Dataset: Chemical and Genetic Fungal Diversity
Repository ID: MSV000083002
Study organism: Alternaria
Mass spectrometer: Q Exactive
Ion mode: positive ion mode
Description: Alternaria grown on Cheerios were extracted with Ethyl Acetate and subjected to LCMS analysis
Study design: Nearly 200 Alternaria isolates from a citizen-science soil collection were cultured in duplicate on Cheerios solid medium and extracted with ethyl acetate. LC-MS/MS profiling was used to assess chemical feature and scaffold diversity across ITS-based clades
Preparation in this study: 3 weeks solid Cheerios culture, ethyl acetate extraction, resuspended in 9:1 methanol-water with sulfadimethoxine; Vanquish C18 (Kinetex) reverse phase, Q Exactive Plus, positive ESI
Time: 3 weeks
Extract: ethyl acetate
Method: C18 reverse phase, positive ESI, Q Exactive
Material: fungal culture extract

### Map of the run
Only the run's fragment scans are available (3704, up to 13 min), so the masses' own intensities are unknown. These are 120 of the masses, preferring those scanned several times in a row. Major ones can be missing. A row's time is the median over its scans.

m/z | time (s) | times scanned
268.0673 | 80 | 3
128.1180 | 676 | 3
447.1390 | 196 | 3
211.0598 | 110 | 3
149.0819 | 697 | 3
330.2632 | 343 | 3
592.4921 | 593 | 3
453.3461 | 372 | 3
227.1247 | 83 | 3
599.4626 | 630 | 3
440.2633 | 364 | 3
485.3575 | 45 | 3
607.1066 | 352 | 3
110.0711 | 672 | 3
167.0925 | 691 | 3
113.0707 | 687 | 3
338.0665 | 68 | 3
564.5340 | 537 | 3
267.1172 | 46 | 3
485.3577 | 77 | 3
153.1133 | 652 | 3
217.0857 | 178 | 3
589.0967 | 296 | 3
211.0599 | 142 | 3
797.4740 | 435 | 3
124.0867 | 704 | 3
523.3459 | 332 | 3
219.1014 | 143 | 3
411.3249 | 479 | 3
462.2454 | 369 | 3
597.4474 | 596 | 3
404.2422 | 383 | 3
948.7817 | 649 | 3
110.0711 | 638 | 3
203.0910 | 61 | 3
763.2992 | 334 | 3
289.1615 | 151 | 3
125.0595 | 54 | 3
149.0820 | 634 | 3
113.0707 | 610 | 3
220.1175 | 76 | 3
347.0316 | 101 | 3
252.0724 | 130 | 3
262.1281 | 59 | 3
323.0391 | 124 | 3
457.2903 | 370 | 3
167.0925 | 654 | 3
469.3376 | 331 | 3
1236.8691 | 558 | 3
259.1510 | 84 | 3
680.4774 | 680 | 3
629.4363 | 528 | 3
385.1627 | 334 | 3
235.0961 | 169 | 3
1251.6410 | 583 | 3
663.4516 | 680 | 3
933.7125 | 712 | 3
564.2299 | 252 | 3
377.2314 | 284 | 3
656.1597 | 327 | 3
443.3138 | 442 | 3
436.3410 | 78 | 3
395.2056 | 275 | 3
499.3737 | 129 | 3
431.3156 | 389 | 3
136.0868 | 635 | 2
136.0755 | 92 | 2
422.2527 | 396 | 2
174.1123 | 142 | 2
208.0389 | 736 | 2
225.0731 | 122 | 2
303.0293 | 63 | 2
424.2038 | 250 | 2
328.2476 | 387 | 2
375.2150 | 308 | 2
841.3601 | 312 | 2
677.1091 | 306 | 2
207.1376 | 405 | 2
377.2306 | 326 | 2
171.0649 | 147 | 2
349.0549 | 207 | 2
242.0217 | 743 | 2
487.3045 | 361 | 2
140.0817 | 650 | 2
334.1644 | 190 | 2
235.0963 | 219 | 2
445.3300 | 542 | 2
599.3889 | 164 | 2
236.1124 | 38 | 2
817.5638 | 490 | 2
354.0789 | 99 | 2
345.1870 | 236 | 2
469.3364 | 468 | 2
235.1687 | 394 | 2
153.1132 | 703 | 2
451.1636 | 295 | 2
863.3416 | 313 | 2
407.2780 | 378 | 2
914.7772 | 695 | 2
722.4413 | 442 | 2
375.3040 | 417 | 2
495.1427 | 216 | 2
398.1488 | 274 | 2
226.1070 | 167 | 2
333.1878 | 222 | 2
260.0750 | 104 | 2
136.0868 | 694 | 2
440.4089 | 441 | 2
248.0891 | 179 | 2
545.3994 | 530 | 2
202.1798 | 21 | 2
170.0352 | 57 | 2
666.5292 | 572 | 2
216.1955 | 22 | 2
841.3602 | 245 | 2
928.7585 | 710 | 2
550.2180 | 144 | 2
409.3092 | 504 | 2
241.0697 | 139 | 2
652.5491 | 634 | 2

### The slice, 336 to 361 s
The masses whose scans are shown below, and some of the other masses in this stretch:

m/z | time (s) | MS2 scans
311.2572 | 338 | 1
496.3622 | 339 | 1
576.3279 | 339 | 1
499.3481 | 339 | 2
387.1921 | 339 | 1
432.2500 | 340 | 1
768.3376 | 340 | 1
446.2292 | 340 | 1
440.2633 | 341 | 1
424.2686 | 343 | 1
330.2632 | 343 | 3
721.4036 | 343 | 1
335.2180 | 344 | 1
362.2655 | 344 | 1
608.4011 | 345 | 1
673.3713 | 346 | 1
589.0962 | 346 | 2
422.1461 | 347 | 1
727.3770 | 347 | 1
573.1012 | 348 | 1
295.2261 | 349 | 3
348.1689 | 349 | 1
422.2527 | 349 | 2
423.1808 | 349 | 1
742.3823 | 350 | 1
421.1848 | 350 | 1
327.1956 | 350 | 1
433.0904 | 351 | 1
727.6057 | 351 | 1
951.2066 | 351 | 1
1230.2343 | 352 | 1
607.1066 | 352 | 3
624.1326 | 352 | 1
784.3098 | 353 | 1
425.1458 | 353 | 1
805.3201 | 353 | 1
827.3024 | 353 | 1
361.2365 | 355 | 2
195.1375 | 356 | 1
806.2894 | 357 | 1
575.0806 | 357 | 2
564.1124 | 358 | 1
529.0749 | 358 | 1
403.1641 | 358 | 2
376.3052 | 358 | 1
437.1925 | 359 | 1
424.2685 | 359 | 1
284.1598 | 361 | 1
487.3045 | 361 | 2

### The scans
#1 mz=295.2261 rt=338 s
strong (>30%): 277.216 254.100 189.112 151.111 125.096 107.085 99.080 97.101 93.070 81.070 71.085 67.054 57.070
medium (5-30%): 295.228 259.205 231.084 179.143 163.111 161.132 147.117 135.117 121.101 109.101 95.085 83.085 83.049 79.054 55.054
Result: The ion is C18H31O3+. Estimated probability 1.00.
Assigned peaks:
295.228 = C18H31O3+ (precursor)
277.216 = C18H29O2+ loss of H2O
259.205 = C18H27O+ loss of 2 H2O
179.143 = C12H19O+
163.111 = C11H15O+
161.132 = C12H17+
151.111 = C10H15O+
147.117 = C11H15+
135.117 = C10H15+
125.096 = C8H13O+
121.101 = C9H13+
109.101 = C8H13+
107.085 = C8H11+
99.080 = C6H11O+
97.101 = C7H13+
95.085 = C7H11+
93.070 = C7H9+
83.085 = C6H11+
83.049 = C5H7O+
81.070 = C6H9+
79.054 = C6H7+
71.085 = C5H11+
67.054 = C5H7+
57.070 = C4H9+
55.054 = C4H7+

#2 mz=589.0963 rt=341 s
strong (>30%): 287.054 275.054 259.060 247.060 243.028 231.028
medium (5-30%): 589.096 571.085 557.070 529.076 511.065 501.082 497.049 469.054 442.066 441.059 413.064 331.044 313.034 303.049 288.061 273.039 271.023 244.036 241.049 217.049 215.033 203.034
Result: The ion is C30H21O13+. Estimated probability 1.00.
Assigned peaks:
589.096 = C30H21O13+ (precursor)
571.085 = C30H19O12+ loss of H2O
557.070 = C29H17O12+ loss of CH4O
529.076 = C28H17O11+ loss of C2H4O2
511.065 = C28H15O10+ loss of C2H6O3
501.082 = C27H17O10+ loss of C3H4O3
441.059 = C25H13O8+
413.064 = C24H13O7+
331.044 = C16H11O8+
313.034 = C16H9O7+
303.049 = C15H11O7+
287.054 = C15H11O6+
275.054 = C14H11O6+
273.039 = C14H9O6+
259.060 = C14H11O5+
247.060 = C13H11O5+
244.036 = C13H8O5+•
243.028 = C13H7O5+
241.049 = C14H9O4+
231.028 = C12H7O5+
217.049 = C12H9O4+
215.033 = C12H7O4+
203.034 = C11H7O4+

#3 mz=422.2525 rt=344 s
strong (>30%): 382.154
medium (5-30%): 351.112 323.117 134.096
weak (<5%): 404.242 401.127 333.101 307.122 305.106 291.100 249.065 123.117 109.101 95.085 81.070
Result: The ion is C23H36NO6+. This scan alone may not settle the call. Much of the strong signal is not assigned to this ion.

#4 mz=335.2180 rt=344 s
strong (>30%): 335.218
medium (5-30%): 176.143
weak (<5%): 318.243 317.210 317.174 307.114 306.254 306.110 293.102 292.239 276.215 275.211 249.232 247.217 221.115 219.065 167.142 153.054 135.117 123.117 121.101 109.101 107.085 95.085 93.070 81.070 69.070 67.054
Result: Ion formula probably C18H32NaO4+. This scan alone may not settle the call.

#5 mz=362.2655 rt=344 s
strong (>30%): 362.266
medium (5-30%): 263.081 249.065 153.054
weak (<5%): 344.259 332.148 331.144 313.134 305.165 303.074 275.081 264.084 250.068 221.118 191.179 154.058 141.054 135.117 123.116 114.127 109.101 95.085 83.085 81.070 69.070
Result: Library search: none. No confident formula. Fragments with one fitting formula: 153.054 C8H9O3+, 141.054 C7H9O3+, 123.116 C9H15+, 114.127 C7H16N+, 95.085 C7H11+, 81.070 C6H9+, 69.070 C5H9+.

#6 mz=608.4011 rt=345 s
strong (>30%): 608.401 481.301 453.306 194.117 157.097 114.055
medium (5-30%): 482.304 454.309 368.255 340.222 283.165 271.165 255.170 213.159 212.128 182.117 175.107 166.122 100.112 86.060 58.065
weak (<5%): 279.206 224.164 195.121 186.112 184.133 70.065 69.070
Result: C31H54N5O7+; most likely C31H53N5O7 as [M+H]+. No structure assigned. Estimated probability 1.00. Class: Peptidomimetics.
Assigned peaks:
608.401 = C31H54N5O7+ (precursor)
481.301 = C24H41N4O6+
453.306 = C23H41N4O5+
340.222 = C17H30N3O4+
283.165 = C14H23N2O4+
279.206 = C16H27N2O2+
271.165 = C13H23N2O4+
255.170 = C13H23N2O3+
224.164 = C13H22NO2+
213.159 = C11H21N2O2+
212.128 = C11H18NO3+
194.117 = C11H16NO2+
186.112 = C9H16NO3+
182.117 = C10H16NO2+
175.107 = C7H15N2O3+
166.122 = C10H16NO+
157.097 = C7H13N2O2+
114.055 = C5H8NO2+
100.112 = C6H14N+
86.060 = C4H8NO+
70.065 = C4H8N+
58.065 = C3H8N+
Possible structures for C31H53N5O7 [M+H]+ (probability):
CCC(C)C1NC(=O)C2CCCN2C(=O)C(C(C)CC)OC(=O)CCNC(=O)C(C)N(C)C(=O)C(C(C)CC)N(C)C1=O (0.07)
CCC(C)C1N=C(O)C2CCCN2C(=O)C(CC(C)C)OC(=O)CCN=C(O)C(C)N(C)C(=O)C(C(C)CC)N(C)C1=O (0.06)
something else (0.87)

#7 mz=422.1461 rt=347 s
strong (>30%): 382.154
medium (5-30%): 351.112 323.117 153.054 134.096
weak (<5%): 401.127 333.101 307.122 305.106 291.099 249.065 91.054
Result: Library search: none. Candidate ion formulas, none certain: C15H31NNaO7P2+ 0.27. Fragments with one fitting formula: 153.054 C8H9O3+, 134.096 C9H12N+.

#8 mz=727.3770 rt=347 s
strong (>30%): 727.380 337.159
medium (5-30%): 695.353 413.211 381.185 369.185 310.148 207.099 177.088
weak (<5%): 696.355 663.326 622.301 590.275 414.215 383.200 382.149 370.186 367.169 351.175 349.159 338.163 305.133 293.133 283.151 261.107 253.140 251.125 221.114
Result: Ion formula probably C27H52N12NaO10+. Estimated probability 0.52.
Assigned peaks:
727.380 = C27H52N12NaO10+ (precursor)
695.353 = C26H48N12NaO9+ loss of CH4O
622.301 = C23H41N11NaO8+
310.148 = C11H21N5NaO4+
261.107 = C9H14N6NaO2+
Possible structures for C27H52N12O10 [M+Na]+ (probability):
COCN(COC)c1nc(N(COC)COC)nc(N(COC)CN(COC)c2nc(N(COC)COC)nc(N(COC)COC)n2)n1 (0.46)
something else (0.54)

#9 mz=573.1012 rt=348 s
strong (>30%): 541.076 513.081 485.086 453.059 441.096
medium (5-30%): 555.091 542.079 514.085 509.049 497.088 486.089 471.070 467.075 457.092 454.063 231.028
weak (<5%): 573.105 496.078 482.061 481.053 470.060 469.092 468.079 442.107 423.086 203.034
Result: Ion formula probably C30H21O12+. Estimated probability 0.78.
Assigned peaks:
573.105 = C30H21O12+ (precursor)
555.091 = C30H19O11+ loss of H2O
541.076 = C29H17O11+ loss of CH4O
513.081 = C28H17O10+ loss of C2H4O2
485.086 = C27H17O9+ loss of C3H4O3
471.070 = C26H15O9+
467.075 = C27H15O8+
457.092 = C26H17O8+
441.096 = C26H17O7+
231.028 = C12H7O5+

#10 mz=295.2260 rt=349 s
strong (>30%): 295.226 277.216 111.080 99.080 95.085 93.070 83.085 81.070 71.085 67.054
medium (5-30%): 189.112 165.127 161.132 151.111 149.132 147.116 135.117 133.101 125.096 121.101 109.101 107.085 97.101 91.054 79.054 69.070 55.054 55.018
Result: The ion is C18H31O3+. Estimated probability 1.00.
Assigned peaks:
295.226 = C18H31O3+ (precursor)
277.216 = C18H29O2+ loss of H2O
165.127 = C11H17O+
161.132 = C12H17+
151.111 = C10H15O+
149.132 = C11H17+
147.116 = C11H15+
135.117 = C10H15+
133.101 = C10H13+
125.096 = C8H13O+
121.101 = C9H13+
111.080 = C7H11O+
109.101 = C8H13+
107.085 = C8H11+
99.080 = C6H11O+
97.101 = C7H13+
95.085 = C7H11+
93.070 = C7H9+
91.054 = C7H7+
83.085 = C6H11+
81.070 = C6H9+
79.054 = C6H7+
71.085 = C5H11+
69.070 = C5H9+
67.054 = C5H7+
55.054 = C4H7+
55.018 = C3H3O+

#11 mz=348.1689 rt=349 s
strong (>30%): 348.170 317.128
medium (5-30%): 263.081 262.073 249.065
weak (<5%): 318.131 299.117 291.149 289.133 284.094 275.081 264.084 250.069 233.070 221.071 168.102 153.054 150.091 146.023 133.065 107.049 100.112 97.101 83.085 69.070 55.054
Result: C21H22N3O2+; most likely C21H21N3O2 as [M+H]+. No structure assigned. Estimated probability 0.95. Class: Pyrimidodiazepines.
Assigned peaks:
348.170 = C21H22N3O2+ (precursor)
317.128 = C20H17N2O2+ loss of CH5N
299.117 = C20H15N2O+
291.149 = C19H19N2O+ loss of C2H3NO
275.081 = C17H11N2O2+ loss of C4H11N
263.081 = C16H11N2O2+ loss of C5H11N
262.073 = C16H10N2O2+•
249.065 = C15H9N2O2+ loss of C6H13N
133.065 = C9H9O+
107.049 = C7H7O+
100.112 = C6H14N+
97.101 = C7H13+
83.085 = C6H11+
69.070 = C5H9+
Possible structures for C21H21N3O2 [M+H]+ (probability):
CC(C)CC1c2nc3ccccc3c(=O)n2-c2ccccc2C(=O)N1C (in silico) (0.11)
something else (0.89)

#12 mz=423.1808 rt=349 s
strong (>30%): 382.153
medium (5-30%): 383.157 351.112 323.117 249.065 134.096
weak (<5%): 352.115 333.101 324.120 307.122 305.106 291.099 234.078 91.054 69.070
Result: Ion formula probably C26H23N4O2+. Another ion of the same compound would help confirm this. Estimated probability 0.63.
Assigned peaks:
382.153 = C24H20N3O2+ loss of C2H3N
351.112 = C23H15N2O2+ loss of C3H8N2
323.117 = C22H15N2O+
307.122 = C22H15N2+
249.065 = C15H9N2O2+
134.096 = C9H12N+

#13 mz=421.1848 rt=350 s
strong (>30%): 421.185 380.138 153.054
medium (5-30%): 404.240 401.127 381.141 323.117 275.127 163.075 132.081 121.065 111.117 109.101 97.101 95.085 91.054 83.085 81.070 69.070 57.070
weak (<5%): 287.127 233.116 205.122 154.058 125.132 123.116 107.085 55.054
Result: C22H29O8+; most likely C22H28O8 as [M+H]+. No structure assigned. Estimated probability 0.80.
Assigned peaks:
421.185 = C22H29O8+ (precursor)
287.127 = C17H19O4+
275.127 = C16H19O4+
233.116 = C14H17O3+
205.122 = C13H17O2+
163.075 = C10H11O2+
153.054 = C8H9O3+
125.132 = C9H17+
123.116 = C9H15+
121.065 = C8H9O+
111.117 = C8H15+
109.101 = C8H13+
107.085 = C8H11+
97.101 = C7H13+
95.085 = C7H11+
91.054 = C7H7+
83.085 = C6H11+
81.070 = C6H9+
69.070 = C5H9+
57.070 = C4H9+
55.054 = C4H7+
Possible structures for C22H28O8 [M+H]+ (probability):
Emerone A, Cc1oc(=O)c2c(c1C)OC1(C)C(O)C(=O)C3(O)C(C)(C)C(=O)CC3(O)C(C)C1C2 (0.19)
Aspertetranone C, Cc1oc(=O)c2c(c1C)OC1(C)C(C2)C(C)C2(O)CC(=O)C(C)(C)C(=O)C2(O)C1O (0.13)
something else (0.68)

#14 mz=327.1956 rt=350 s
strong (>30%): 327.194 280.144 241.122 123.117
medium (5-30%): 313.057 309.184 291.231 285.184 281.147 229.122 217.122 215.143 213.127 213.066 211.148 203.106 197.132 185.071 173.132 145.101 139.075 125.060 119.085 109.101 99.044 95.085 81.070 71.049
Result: The ion is C21H27O3+. Estimated probability 0.93.
Assigned peaks:
327.194 = C21H27O3+ (precursor)
309.184 = C21H25O2+ loss of H2O
285.184 = C19H25O2+ loss of C2H2O
241.122 = C16H17O2+ loss of C5H10O
229.122 = C15H17O2+ loss of C6H10O
217.122 = C14H17O2+
215.143 = C15H19O+
213.127 = C15H17O+
211.148 = C16H19+
203.106 = C13H15O2+
197.132 = C15H17+
173.132 = C13H17+
145.101 = C11H13+
139.075 = C8H11O2+
125.060 = C7H9O2+
123.117 = C9H15+
119.085 = C9H11+
109.101 = C8H13+
99.044 = C5H7O2+
95.085 = C7H11+
81.070 = C6H9+
71.049 = C4H7O+

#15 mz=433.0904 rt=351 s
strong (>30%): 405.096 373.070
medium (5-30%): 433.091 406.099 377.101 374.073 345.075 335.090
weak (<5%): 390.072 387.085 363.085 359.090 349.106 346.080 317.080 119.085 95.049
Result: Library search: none. Candidate ion formulas, none certain: C24H17O8+ 0.50; C16H21N2O10S+ 0.47. If C24H17O8+: peaks explained: 405.096 C23H17O7+, 377.101 C22H17O6+, 373.070 C22H13O6+, 345.075 C21H13O5+, 335.090 C20H15O5+. Losses from the precursor: CO to 405.096, C2H4O2 to 373.070.

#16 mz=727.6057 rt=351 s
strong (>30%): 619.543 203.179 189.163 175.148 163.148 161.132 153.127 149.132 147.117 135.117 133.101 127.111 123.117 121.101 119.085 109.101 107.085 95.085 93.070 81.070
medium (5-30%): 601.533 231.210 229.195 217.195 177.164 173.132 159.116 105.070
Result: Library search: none. Candidate ion formulas, none certain: C43H83O8+ 0.80. Top candidate: [M+H]+ of C43H82O8. If C43H83O8+: fragments: 231.210 C17H27+, 229.195 C17H25+, 217.195 C16H25+, 203.179 C15H23+, 189.163 C14H21+, 177.164 C13H21+, 175.148 C13H19+, 173.132 C13H17+, 163.148 C12H19+, 161.132 C12H17+, 159.116 C12H15+, 153.127 C10H17O+, 149.132 C11H17+, 147.117 C11H15+, 135.117 C10H15+, 133.101 C10H13+, 127.111 C8H15O+, 123.117 C9H15+, 121.101 C9H13+, 119.085 C9H11+, 109.101 C8H13+, 107.085 C8H11+, 105.070 C8H9+, 95.085 C7H11+, 93.070 C7H9+, 81.070 C6H9+.

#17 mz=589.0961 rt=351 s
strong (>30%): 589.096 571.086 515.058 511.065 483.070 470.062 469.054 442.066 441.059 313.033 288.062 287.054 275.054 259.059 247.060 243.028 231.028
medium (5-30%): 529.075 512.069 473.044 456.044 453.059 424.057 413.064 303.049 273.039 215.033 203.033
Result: The ion is C30H21O13+. Estimated probability 0.99. Class: Naphthopyrans.
Assigned peaks:
589.096 = C30H21O13+ (precursor)
571.086 = C30H19O12+ loss of H2O
529.075 = C28H17O11+ loss of C2H4O2
515.058 = C27H15O11+ loss of C3H6O2
511.065 = C28H15O10+ loss of C2H6O3
483.070 = C27H15O9+
470.062 = C26H14O9+•
442.066 = C25H14O8+•
441.059 = C25H13O8+
413.064 = C24H13O7+
313.033 = C16H9O7+
303.049 = C15H11O7+
288.062 = C15H12O6+•
287.054 = C15H11O6+
275.054 = C14H11O6+
273.039 = C14H9O6+
259.059 = C14H11O5+
247.060 = C13H11O5+
243.028 = C13H7O5+
231.028 = C12H7O5+
215.033 = C12H7O4+
203.033 = C11H7O4+

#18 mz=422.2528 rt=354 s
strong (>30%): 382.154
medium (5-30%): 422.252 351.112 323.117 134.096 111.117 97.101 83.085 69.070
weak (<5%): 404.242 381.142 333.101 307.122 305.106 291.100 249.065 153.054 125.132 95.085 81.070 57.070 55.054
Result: Ion formula probably C23H36NO6+. This scan alone may not settle the call. Much of the strong signal is not assigned to this ion.

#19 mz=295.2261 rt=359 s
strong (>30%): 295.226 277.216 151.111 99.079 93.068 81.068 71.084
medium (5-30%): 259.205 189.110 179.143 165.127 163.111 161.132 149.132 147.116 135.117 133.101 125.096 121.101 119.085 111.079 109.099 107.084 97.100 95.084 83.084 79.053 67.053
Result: The ion is C18H31O3+. This scan alone may not settle the call.

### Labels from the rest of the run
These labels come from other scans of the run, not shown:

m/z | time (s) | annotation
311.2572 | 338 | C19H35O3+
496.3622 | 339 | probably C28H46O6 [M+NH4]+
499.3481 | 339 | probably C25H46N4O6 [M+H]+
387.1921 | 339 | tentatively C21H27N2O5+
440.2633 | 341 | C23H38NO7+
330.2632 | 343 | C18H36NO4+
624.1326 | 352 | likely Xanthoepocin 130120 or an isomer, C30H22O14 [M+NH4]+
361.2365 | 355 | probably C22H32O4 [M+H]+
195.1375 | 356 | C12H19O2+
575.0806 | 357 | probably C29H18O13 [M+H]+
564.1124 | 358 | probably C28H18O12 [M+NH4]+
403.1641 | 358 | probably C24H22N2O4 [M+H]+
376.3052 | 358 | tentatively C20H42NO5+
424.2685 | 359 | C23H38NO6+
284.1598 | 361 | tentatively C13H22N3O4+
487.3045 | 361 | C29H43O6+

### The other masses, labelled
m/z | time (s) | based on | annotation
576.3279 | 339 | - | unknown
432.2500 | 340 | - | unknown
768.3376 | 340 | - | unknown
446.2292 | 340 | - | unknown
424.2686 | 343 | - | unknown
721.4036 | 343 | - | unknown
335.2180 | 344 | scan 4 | tentatively C18H32NaO4+
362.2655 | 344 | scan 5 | unknown
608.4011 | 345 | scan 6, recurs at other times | probably C31H53N5O7 [M+H]+ (perhaps background, or a peak's tail)
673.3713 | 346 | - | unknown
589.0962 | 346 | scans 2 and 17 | C30H21O13+
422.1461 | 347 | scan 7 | unknown
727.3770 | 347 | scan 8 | tentatively C27H52N12NaO10+
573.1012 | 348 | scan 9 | tentatively C30H21O12+
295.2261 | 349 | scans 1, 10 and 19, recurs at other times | C18H31O3+ (perhaps background, or a peak's tail)
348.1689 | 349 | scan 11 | probably C21H21N3O2 [M+H]+
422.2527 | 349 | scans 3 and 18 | probably C23H36NO6+ (the spectrum may be mixed)
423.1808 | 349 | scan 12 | tentatively C26H23N4O2+
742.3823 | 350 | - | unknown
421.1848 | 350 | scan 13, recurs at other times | probably C22H28O8 [M+H]+ (perhaps background, or a peak's tail)
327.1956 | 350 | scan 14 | C21H27O3+
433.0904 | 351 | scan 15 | unknown
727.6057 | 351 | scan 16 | unknown
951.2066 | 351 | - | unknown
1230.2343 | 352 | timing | probably [2M+NH4]+ of the molecule that gives 624.1326 (likely Xanthoepocin 130120 or an isomer)
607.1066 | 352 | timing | probably [M+H]+ of the molecule that gives 624.1326 (likely Xanthoepocin 130120 or an isomer)
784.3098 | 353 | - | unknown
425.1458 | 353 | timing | probably [M+Na]+ of the molecule that gives 403.1641 (C24H22N2O4)
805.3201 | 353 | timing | probably [2M+H]+ of the molecule that gives 403.1641 (C24H22N2O4)
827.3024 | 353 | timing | probably [2M+Na]+ of the molecule that gives 403.1641 (C24H22N2O4)
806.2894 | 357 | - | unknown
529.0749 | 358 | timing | probably [M+H-H2O]+ of the molecule that gives 564.1124 (C28H18O12)
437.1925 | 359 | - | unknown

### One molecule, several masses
- At 352 s, 3 masses probably come from one molecule, likely Xanthoepocin 130120 or an isomer (C30H22O14): 624.1326 [M+NH4]+, 607.1066 [M+H]+ and 1230.2343 [2M+NH4]+.
- At 358 s, 2 masses probably come from one molecule, C28H18O12: 564.1124 [M+NH4]+ and 529.0749 [M+H-H2O]+.
- At 358 s, 4 masses probably come from one molecule, C24H22N2O4: 403.1641 [M+H]+, 425.1458 [M+Na]+, 805.3201 [2M+H]+ and 827.3024 [2M+Na]+.